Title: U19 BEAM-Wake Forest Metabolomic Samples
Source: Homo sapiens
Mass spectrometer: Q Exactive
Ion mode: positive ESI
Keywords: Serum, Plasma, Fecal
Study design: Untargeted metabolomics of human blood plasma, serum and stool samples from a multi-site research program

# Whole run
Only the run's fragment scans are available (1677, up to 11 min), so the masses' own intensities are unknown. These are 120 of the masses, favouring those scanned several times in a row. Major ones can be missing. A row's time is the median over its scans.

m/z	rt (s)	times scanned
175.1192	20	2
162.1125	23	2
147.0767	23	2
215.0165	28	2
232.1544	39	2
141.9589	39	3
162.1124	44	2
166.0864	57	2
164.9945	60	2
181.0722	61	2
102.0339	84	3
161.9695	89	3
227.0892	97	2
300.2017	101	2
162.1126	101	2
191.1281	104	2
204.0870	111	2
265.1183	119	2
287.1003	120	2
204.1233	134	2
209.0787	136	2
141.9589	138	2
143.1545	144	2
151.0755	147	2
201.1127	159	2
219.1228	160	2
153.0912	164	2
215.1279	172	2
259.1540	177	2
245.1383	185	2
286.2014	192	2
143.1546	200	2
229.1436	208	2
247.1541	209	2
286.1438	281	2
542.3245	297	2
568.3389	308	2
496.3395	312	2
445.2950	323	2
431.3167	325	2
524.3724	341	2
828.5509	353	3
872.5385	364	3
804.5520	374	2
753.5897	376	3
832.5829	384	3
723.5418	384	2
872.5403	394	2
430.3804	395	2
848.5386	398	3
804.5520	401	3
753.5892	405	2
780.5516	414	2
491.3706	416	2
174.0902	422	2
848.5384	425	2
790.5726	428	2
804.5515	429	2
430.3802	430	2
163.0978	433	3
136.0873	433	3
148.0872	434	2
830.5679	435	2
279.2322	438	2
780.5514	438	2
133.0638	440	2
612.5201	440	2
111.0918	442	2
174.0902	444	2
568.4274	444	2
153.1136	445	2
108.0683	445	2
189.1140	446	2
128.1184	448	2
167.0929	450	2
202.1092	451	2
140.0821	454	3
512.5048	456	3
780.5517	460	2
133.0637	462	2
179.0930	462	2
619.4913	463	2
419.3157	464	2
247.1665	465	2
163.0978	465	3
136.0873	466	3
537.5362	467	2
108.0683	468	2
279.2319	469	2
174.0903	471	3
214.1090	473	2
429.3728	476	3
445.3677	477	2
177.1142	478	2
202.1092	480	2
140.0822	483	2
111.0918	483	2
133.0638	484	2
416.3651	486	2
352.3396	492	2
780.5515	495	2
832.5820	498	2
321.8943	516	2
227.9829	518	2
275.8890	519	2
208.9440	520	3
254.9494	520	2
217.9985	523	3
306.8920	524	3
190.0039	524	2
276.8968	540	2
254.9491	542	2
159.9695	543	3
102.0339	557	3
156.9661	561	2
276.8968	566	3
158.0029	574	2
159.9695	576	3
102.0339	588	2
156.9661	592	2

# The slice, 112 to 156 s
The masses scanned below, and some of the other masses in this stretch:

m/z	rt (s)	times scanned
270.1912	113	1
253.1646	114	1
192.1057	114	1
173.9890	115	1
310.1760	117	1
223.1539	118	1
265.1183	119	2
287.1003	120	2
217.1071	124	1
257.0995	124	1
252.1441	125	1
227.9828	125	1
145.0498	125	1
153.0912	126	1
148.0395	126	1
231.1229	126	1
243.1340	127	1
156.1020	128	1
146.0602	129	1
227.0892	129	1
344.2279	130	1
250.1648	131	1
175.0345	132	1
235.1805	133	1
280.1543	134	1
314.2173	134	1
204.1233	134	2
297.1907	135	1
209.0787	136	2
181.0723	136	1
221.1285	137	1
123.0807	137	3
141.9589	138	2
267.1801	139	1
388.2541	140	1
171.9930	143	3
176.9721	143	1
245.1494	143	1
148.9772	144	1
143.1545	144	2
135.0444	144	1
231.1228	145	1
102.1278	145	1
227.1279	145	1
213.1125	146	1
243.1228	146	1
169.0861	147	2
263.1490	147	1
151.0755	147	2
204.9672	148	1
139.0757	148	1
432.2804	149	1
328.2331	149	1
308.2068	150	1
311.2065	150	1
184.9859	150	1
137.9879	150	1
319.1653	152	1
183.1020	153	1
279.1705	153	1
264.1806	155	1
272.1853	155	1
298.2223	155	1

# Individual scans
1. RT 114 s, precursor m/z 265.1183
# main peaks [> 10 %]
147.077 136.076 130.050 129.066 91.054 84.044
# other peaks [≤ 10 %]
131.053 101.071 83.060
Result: [M+H]+, C13H16N2O4, c1ccccc1CC(=O)NC(CCC(N)=O)C(=O)O, Phenylacetylglutamine [level 2] Regioisomers cannot be ruled out by MS2. (Carboxylic acids and derivatives).
Annotated peaks:
- 147.077: C5H11N2O3+ from *NC(CCC(N)=O)C(=O)O
- 136.076: C8H10NO+ from *NC(=O)Cc1ccccc1
- 130.050: C5H8NO3+ from *C(CCC(N)=O)C(=O)O
- 129.066: C5H9N2O2+
- 101.071: C4H9N2O+
- 91.054: C7H7+ benzyl/tropylium
- 84.044: C4H6NO+
- 83.060: C4H7N2+

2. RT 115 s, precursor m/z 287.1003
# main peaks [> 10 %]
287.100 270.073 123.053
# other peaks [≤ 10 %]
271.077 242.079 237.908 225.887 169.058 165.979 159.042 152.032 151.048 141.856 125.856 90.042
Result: Comes out with scan 1, and the two masses fit one molecule, C13H16N2O4, as [M+H]+ there and [M+Na]+ here. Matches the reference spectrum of Phenylacetylglutamine. Formula C13H16N2O4, ion [M+Na]+, structure NC(=O)CCC(NC(=O)Cc1ccccc1)C(=O)O. Regioisomers cannot be ruled out by MS2. Belongs to Carboxylic acids and derivatives.
Annotated peaks:
- 287.100: precursor
- 270.073: C13H13NNaO4+ (NH3 lost)
- 169.058: C5H10N2NaO3+
- 152.032: C5H7NNaO3+
- 151.048: C5H8N2NaO2+
- 123.053: C4H8N2NaO+

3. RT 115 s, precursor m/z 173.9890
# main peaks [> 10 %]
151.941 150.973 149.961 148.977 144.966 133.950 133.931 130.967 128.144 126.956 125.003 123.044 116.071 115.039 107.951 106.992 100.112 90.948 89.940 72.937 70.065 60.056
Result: Unassigned.

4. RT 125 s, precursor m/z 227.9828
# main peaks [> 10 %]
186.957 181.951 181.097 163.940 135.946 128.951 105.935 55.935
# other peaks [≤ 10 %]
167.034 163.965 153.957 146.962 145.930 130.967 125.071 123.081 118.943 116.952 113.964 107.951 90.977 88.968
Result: Likely inorganic or metal-containing ion. (p = 0.80)

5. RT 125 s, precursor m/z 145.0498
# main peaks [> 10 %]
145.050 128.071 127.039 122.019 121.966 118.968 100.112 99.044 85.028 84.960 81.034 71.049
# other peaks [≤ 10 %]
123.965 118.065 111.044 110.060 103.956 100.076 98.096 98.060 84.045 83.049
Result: Composition C6H9O4+; not identified further. (p = 1.00).
Annotated peaks:
- 145.050: precursor
- 127.039: C6H7O3+ (H2O lost)
- 99.044: C5H7O2+ (CH2O2 lost)
- 85.028: C4H5O2+ (C2H4O2 lost)
- 83.049: C5H7O+ (CH2O3 lost)
- 81.034: C5H5O+ (CH2O2 + H2O lost)
- 71.049: C4H7O+ (C2H2O3 lost)

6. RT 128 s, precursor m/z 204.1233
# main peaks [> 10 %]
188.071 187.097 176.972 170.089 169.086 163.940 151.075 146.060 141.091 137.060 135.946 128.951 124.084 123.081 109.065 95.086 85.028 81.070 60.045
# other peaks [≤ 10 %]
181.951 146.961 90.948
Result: Composition C9H18NO4+; not identified further. (p = 1.00).
Annotated peaks:
- 187.097: C9H15O4+ (NH3 lost)
- 169.086: C9H13O3+ (H2O + NH3 lost)
- 151.075: C9H11O2+ (2 H2O + NH3 lost)
- 141.091: C8H13O2+ (CH5NO2 lost)
- 137.060: C8H9O2+
- 123.081: C8H11O+
- 109.065: C7H9O+
- 95.086: C7H11+
- 85.028: C4H5O2+
- 81.070: C6H9+

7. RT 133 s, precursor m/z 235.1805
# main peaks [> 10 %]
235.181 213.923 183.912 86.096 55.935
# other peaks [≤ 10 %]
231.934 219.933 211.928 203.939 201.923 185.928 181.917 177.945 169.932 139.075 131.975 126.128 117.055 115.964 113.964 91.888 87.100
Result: Best ion formula, uncertain: C14H23N2O+. (p = 0.62).
Annotated peaks:
- 235.181: precursor
- 126.128: C8H16N+
- 86.096: C5H12N+

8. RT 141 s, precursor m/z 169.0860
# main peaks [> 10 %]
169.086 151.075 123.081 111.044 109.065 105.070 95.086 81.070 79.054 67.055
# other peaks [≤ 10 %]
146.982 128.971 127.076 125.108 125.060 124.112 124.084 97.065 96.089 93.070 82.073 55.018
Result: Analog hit: Terrein | CCCC1CC(=O)C(=O)C1=O | [M+H]+ | delta +14.0157 | +CH2. (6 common, 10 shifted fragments) Formula C9H12O3, [M+H]+. Likely change: one more CH2 (methylated form or homolog). The link is tentative.
Annotated peaks:
- 169.086: precursor
- 151.075: C9H11O2+ (H2O lost)
- 127.076: C7H11O2+ (C2H2O lost)
- 125.060: C7H9O2+ (C2H4O lost)
- 123.081: C8H11O+ (CH2O2 lost)
- 111.044: C6H7O2+ (C3H6O lost)
- 109.065: C7H9O+ (C2H4O2 lost)
- 105.070: C8H9+ (CH2O2 + H2O lost)
- 97.065: C6H9O+ (C3H4O2 lost)
- 95.086: C7H11+ (C2H2O3 lost)
- 93.070: C7H9+ (C2H4O3 lost)
- 81.070: C6H9+ (C3H4O3 lost)
- 79.054: C6H7+ (C3H6O3 lost)
- 67.055: C5H7+
- 55.018: C3H3O+

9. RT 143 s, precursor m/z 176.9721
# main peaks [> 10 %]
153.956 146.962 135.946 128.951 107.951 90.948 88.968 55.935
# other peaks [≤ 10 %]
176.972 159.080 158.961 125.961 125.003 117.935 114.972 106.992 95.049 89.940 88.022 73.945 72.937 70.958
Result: Likely inorganic or metal-containing ion. (p = 0.80)

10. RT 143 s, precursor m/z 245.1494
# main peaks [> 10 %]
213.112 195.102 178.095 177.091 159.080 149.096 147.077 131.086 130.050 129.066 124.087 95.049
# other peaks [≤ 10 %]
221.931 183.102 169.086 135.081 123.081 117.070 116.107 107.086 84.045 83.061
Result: Composition C11H21N2O4+; not identified further.

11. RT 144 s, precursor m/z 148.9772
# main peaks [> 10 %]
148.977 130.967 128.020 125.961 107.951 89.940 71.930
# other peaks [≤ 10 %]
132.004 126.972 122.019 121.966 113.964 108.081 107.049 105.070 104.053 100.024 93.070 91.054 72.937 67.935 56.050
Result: Likely inorganic or metal-containing ion. (p = 0.80)

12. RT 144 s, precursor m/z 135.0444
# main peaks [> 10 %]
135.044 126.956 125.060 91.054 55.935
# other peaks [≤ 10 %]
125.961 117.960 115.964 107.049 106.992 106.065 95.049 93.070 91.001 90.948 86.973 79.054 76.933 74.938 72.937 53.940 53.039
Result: Best ion formula, uncertain: C8H7O2+. The call may need more than this one scan.

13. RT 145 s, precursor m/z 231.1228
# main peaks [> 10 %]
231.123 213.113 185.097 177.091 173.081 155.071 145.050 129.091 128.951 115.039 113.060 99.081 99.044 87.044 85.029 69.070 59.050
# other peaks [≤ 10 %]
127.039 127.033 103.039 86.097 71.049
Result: Formula only (level 4): C11H18O5, [M+H]+.
Annotated peaks:
- 231.123: precursor
- 213.113: C11H17O4+ (H2O lost)
- 177.091: C11H13O2+ (3 H2O lost)
- 173.081: C8H13O4+ (C3H6O lost)
- 155.071: C8H11O3+ (C3H8O2 lost)
- 145.050: C6H9O4+ (C5H10O lost)
- 129.091: C7H13O2+
- 127.039: C6H7O3+
- 115.039: C5H7O3+
- 113.060: C6H9O2+
- 103.039: C4H7O3+
- 99.081: C6H11O+
- 99.044: C5H7O2+
- 87.044: C4H7O2+
- 85.029: C4H5O2+
- 71.049: C4H7O+
- 69.070: C5H9+
- 59.050: C3H7O+

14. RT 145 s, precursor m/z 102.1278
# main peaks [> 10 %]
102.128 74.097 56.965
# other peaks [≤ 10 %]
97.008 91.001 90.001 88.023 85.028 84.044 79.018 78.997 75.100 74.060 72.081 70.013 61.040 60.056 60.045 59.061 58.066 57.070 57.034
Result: Ion C6H16N+, likely [M+H]+ of C6H15N; structure open.

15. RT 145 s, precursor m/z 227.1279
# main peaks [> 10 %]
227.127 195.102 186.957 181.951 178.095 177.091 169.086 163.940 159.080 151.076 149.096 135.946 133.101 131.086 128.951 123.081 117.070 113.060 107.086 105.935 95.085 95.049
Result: Best ion formula, uncertain: C12H19O4+. (p = 0.54).
Annotated peaks:
- 227.127: precursor
- 195.102: C11H15O3+ (CH4O lost)
- 177.091: C11H13O2+
- 169.086: C9H13O3+ (C3H6O lost)
- 159.080: C11H11O+
- 151.076: C9H11O2+ (C3H8O2 lost)
- 149.096: C10H13O+ (C2H6O3 lost)
- 133.101: C10H13+ (C2H6O4 lost)
- 131.086: C10H11+
- 123.081: C8H11O+
- 117.070: C9H9+
- 113.060: C6H9O2+
- 107.086: C8H11+
- 95.085: C7H11+
- 95.049: C6H7O+

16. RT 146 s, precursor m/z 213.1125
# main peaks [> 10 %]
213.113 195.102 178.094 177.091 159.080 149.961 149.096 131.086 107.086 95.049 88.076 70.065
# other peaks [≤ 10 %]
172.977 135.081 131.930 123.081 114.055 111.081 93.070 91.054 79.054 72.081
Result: Appears at about the same time as scan 13, and together they fit one molecule, C11H18O5, as [M+H]+ there and [M+H-H2O]+ here. From this scan alone: Neutral losses: H2O to 195.102, 2 H2O to 177.091, 3 H2O to 159.080, CH2O2 + H2O to 149.096. Low-mass fragments fit 149.096 C10H13O+, 135.081 C9H11O+, 111.081 C7H11O+, 107.086 C8H11+, 95.049 C6H7O+, 93.070 C7H9+, 91.054 C7H7+, 88.076 C4H10NO+, 79.054 C6H7+, 72.081 C4H10N+, 70.065 C4H8N+.

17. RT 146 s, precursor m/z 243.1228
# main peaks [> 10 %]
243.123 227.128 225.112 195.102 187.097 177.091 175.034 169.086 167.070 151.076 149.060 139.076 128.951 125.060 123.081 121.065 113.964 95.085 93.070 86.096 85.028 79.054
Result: Neutral losses: H2O to 225.112. Low-mass fragments fit 151.076 C9H11O2+, 139.076 C8H11O2+, 125.060 C7H9O2+, 123.081 C8H11O+, 121.065 C8H9O+, 95.085 C7H11+, 93.070 C7H9+, 86.096 C5H12N+, 85.028 C4H5O2+, 79.054 C6H7+.

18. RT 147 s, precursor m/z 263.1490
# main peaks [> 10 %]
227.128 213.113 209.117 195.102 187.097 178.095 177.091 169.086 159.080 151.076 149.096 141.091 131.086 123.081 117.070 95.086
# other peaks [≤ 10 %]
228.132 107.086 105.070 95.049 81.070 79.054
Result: Ion C12H23O6+, likely [M+H]+ of C12H22O6; structure open. (p = 0.89).
Annotated peaks:
- 227.128: C12H19O4+ (2 H2O lost)
- 213.113: C11H17O4+
- 209.117: C12H17O3+ (3 H2O lost)
- 195.102: C11H15O3+
- 187.097: C9H15O4+ (C3H8O2 lost)
- 177.091: C11H13O2+
- 169.086: C9H13O3+
- 159.080: C11H11O+
- 151.076: C9H11O2+
- 149.096: C10H13O+
- 141.091: C8H13O2+
- 131.086: C10H11+
- 123.081: C8H11O+
- 117.070: C9H9+
- 107.086: C8H11+
- 105.070: C8H9+
- 95.086: C7H11+
- 95.049: C6H7O+
- 81.070: C6H9+
- 79.054: C6H7+

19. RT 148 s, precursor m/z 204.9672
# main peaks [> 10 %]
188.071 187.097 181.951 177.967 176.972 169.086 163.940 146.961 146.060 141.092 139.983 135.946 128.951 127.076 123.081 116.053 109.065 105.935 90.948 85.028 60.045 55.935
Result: Probably not a sample metabolite as such: iron adduct ion, FeC4H7NO5+. (p = 0.93)

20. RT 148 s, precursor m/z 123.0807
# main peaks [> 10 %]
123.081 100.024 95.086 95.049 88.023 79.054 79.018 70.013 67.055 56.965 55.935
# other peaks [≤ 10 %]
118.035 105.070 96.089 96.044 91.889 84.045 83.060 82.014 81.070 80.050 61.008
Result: Ion C8H11O+, likely [M+H]+ of C8H10O; structure open. (p = 0.95).
Annotated peaks:
- 123.081: precursor
- 105.070: C8H9+ (H2O lost)
- 95.086: C7H11+ (CO lost)
- 95.049: C6H7O+ (C2H4 lost)
- 81.070: C6H9+ (C2H2O lost)
- 79.054: C6H7+ (C2H4O lost)
- 79.018: C5H3O+ (C3H8 lost)
- 67.055: C5H7+ (C3H4O lost)

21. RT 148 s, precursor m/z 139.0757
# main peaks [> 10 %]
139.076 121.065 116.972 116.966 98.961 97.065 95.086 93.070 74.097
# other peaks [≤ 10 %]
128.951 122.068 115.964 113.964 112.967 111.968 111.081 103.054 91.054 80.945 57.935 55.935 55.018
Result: Ion C8H11O2+, likely [M+H]+ of C8H10O2; structure open. (p = 0.80).
Annotated peaks:
- 139.076: precursor
- 121.065: C8H9O+ (H2O lost)
- 103.054: C8H7+ (2 H2O lost)
- 97.065: C6H9O+ (C2H2O lost)
- 95.086: C7H11+ (CO2 lost)
- 93.070: C7H9+ (CH2O2 lost)
- 91.054: C7H7+ (CH4O2 lost)

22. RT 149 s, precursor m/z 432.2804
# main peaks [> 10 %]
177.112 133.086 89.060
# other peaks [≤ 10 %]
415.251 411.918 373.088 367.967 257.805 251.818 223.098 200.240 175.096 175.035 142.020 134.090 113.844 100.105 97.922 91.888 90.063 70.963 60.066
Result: Tentatively Nonaethylene glycol, OCCOCCOCCOCCOCCOCCOCCOCCOCCO (C18H38O10, [M+NH4]+). (p = 0.64). Likely class: Organooxygen compounds. A better scan would help confirm this.
Annotated peaks:
- 177.112: C8H17O4+
- 175.096: C8H15O4+
- 133.086: C6H13O3+
- 89.060: C4H9O2+
Candidates for C18H38O10 [M+NH4]+, with the chance of each:
- Nonaethylene glycol, OCCOCCOCCOCCOCCOCCOCCOCCOCCO: 0.64
- something else: 0.36

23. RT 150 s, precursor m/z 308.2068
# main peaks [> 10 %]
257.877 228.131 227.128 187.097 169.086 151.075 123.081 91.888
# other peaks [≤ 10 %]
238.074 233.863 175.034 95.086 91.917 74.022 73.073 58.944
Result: Ion C14H30NO6+, likely [M+NH4]+ of C14H26O6; structure open. (p = 0.77).
Annotated peaks:
- 227.128: C12H19O4+
- 169.086: C9H13O3+
- 151.075: C9H11O2+
- 123.081: C8H11O+
- 95.086: C7H11+

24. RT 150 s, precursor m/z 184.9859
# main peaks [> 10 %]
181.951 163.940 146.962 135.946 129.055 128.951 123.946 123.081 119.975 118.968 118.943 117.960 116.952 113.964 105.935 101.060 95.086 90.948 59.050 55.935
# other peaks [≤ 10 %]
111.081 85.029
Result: Likely inorganic or metal-containing ion. (p = 0.80)

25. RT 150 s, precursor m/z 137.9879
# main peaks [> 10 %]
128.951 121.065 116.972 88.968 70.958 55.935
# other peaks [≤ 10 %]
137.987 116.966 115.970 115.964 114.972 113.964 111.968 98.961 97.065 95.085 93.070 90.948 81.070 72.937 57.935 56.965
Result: Likely inorganic or metal-containing ion. (p = 0.80)

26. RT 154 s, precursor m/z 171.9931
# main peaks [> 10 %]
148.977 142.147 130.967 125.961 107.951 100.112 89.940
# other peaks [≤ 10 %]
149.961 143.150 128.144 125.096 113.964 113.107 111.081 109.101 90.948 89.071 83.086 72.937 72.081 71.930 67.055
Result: Likely inorganic or metal-containing ion. (p = 0.80)

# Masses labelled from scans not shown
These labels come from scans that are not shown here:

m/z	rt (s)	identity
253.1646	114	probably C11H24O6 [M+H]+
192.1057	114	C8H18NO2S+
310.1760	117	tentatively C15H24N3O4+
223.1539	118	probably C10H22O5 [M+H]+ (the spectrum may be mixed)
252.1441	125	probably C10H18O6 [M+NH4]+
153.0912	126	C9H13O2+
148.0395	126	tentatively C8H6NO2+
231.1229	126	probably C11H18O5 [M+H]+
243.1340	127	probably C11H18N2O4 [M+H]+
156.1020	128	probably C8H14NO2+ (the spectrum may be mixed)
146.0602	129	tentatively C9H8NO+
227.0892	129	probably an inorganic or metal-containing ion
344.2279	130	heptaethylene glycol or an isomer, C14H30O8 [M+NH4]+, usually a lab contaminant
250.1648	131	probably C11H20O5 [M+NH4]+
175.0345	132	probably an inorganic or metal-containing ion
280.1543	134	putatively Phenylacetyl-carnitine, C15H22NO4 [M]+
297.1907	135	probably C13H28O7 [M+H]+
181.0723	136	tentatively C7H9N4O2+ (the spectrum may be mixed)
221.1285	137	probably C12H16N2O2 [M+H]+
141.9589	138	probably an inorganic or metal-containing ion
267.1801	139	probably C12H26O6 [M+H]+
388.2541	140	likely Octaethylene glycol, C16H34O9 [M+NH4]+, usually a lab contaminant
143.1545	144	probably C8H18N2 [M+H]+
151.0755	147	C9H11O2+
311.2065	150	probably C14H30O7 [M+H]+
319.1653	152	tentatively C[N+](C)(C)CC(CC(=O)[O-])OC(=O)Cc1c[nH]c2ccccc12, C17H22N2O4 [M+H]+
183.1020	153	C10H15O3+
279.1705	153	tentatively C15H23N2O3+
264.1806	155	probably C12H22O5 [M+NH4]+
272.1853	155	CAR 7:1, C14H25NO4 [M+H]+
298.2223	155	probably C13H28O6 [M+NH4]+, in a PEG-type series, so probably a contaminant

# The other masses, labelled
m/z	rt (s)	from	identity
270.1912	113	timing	probably [M+NH4]+ of the molecule that gives 253.1646 (C11H24O6)
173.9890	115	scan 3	no label
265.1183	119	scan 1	putatively Phenylacetylglutamine, C13H16N2O4 [M+H]+
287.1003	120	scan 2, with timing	probably [M+Na]+ of the molecule that gives 265.1183 (putatively Phenylacetylglutamine)
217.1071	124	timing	probably [M+H-H2O]+ of the molecule that gives 252.1441 (C10H18O6)
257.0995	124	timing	probably [M+Na]+ of the molecule that gives 252.1441 (C10H18O6)
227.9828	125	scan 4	probably an inorganic or metal-containing ion
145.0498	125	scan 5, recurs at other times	C6H9O4+ (perhaps background, or a peak's tail)
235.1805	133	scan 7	tentatively C14H23N2O+
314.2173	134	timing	probably [M+NH4]+ of the molecule that gives 297.1907 (C13H28O7)
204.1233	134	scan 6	C9H18NO4+
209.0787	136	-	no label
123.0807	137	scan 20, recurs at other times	probably C8H10O [M+H]+ (perhaps background, or a peak's tail)
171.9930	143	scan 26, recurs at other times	probably an inorganic or metal-containing ion (perhaps background, or a peak's tail)
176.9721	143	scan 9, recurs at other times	probably an inorganic or metal-containing ion (perhaps background, or a peak's tail)
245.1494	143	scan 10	probably C11H21N2O4+
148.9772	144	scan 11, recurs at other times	probably an inorganic or metal-containing ion (perhaps background, or a peak's tail)
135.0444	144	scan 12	tentatively C8H7O2+
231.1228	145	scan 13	probably C11H18O5 [M+H]+
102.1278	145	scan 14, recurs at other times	probably C6H15N [M+H]+ (perhaps background, or a peak's tail)
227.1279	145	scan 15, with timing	probably [M+H-2H2O]+ of the molecule that gives 263.1490 (C12H22O6)
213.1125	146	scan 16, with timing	probably [M+H-H2O]+ of the molecule that gives 231.1228 (C11H18O5)
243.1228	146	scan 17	no label
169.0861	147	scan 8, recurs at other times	probably C9H12O3 [M+H]+ (perhaps background, or a peak's tail)
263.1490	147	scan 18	probably C12H22O6 [M+H]+
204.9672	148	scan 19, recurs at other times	probably an iron adduct ion (perhaps background, or a peak's tail)
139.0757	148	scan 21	probably C8H10O2 [M+H]+
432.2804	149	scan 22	tentatively Nonaethylene glycol, C18H38O10 [M+NH4]+, usually a lab contaminant
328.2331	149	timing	probably [M+NH4]+ of the molecule that gives 311.2065 (C14H30O7)
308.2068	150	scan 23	probably C14H26O6 [M+NH4]+
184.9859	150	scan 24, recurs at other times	probably an inorganic or metal-containing ion (perhaps background, or a peak's tail)
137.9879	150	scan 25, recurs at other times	probably an inorganic or metal-containing ion (perhaps background, or a peak's tail)

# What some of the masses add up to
- At 114 s, 2 masses probably come from one molecule, C11H24O6: 253.1646 [M+H]+ and 270.1912 [M+NH4]+.
- At 119 s, 2 masses probably come from one molecule, putatively Phenylacetylglutamine (C13H16N2O4): 265.1183 [M+H]+ and 287.1003 [M+Na]+.
- At 125 s, 3 masses probably come from one molecule, C10H18O6: 252.1441 [M+NH4]+, 257.0995 [M+Na]+ and 217.1071 [M+H-H2O]+.
- At 135 s, 2 masses probably come from one molecule, C13H28O7: 297.1907 [M+H]+ and 314.2173 [M+NH4]+.
- At 145 s, 2 masses probably come from one molecule, C11H18O5: 231.1228 [M+H]+ and 213.1125 [M+H-H2O]+.
- At 147 s, 2 masses probably come from one molecule, C12H22O6: 263.1490 [M+H]+ and 227.1279 [M+H-2H2O]+.
- At 150 s, 2 masses probably come from one molecule, C14H30O7: 311.2065 [M+H]+ and 328.2331 [M+NH4]+.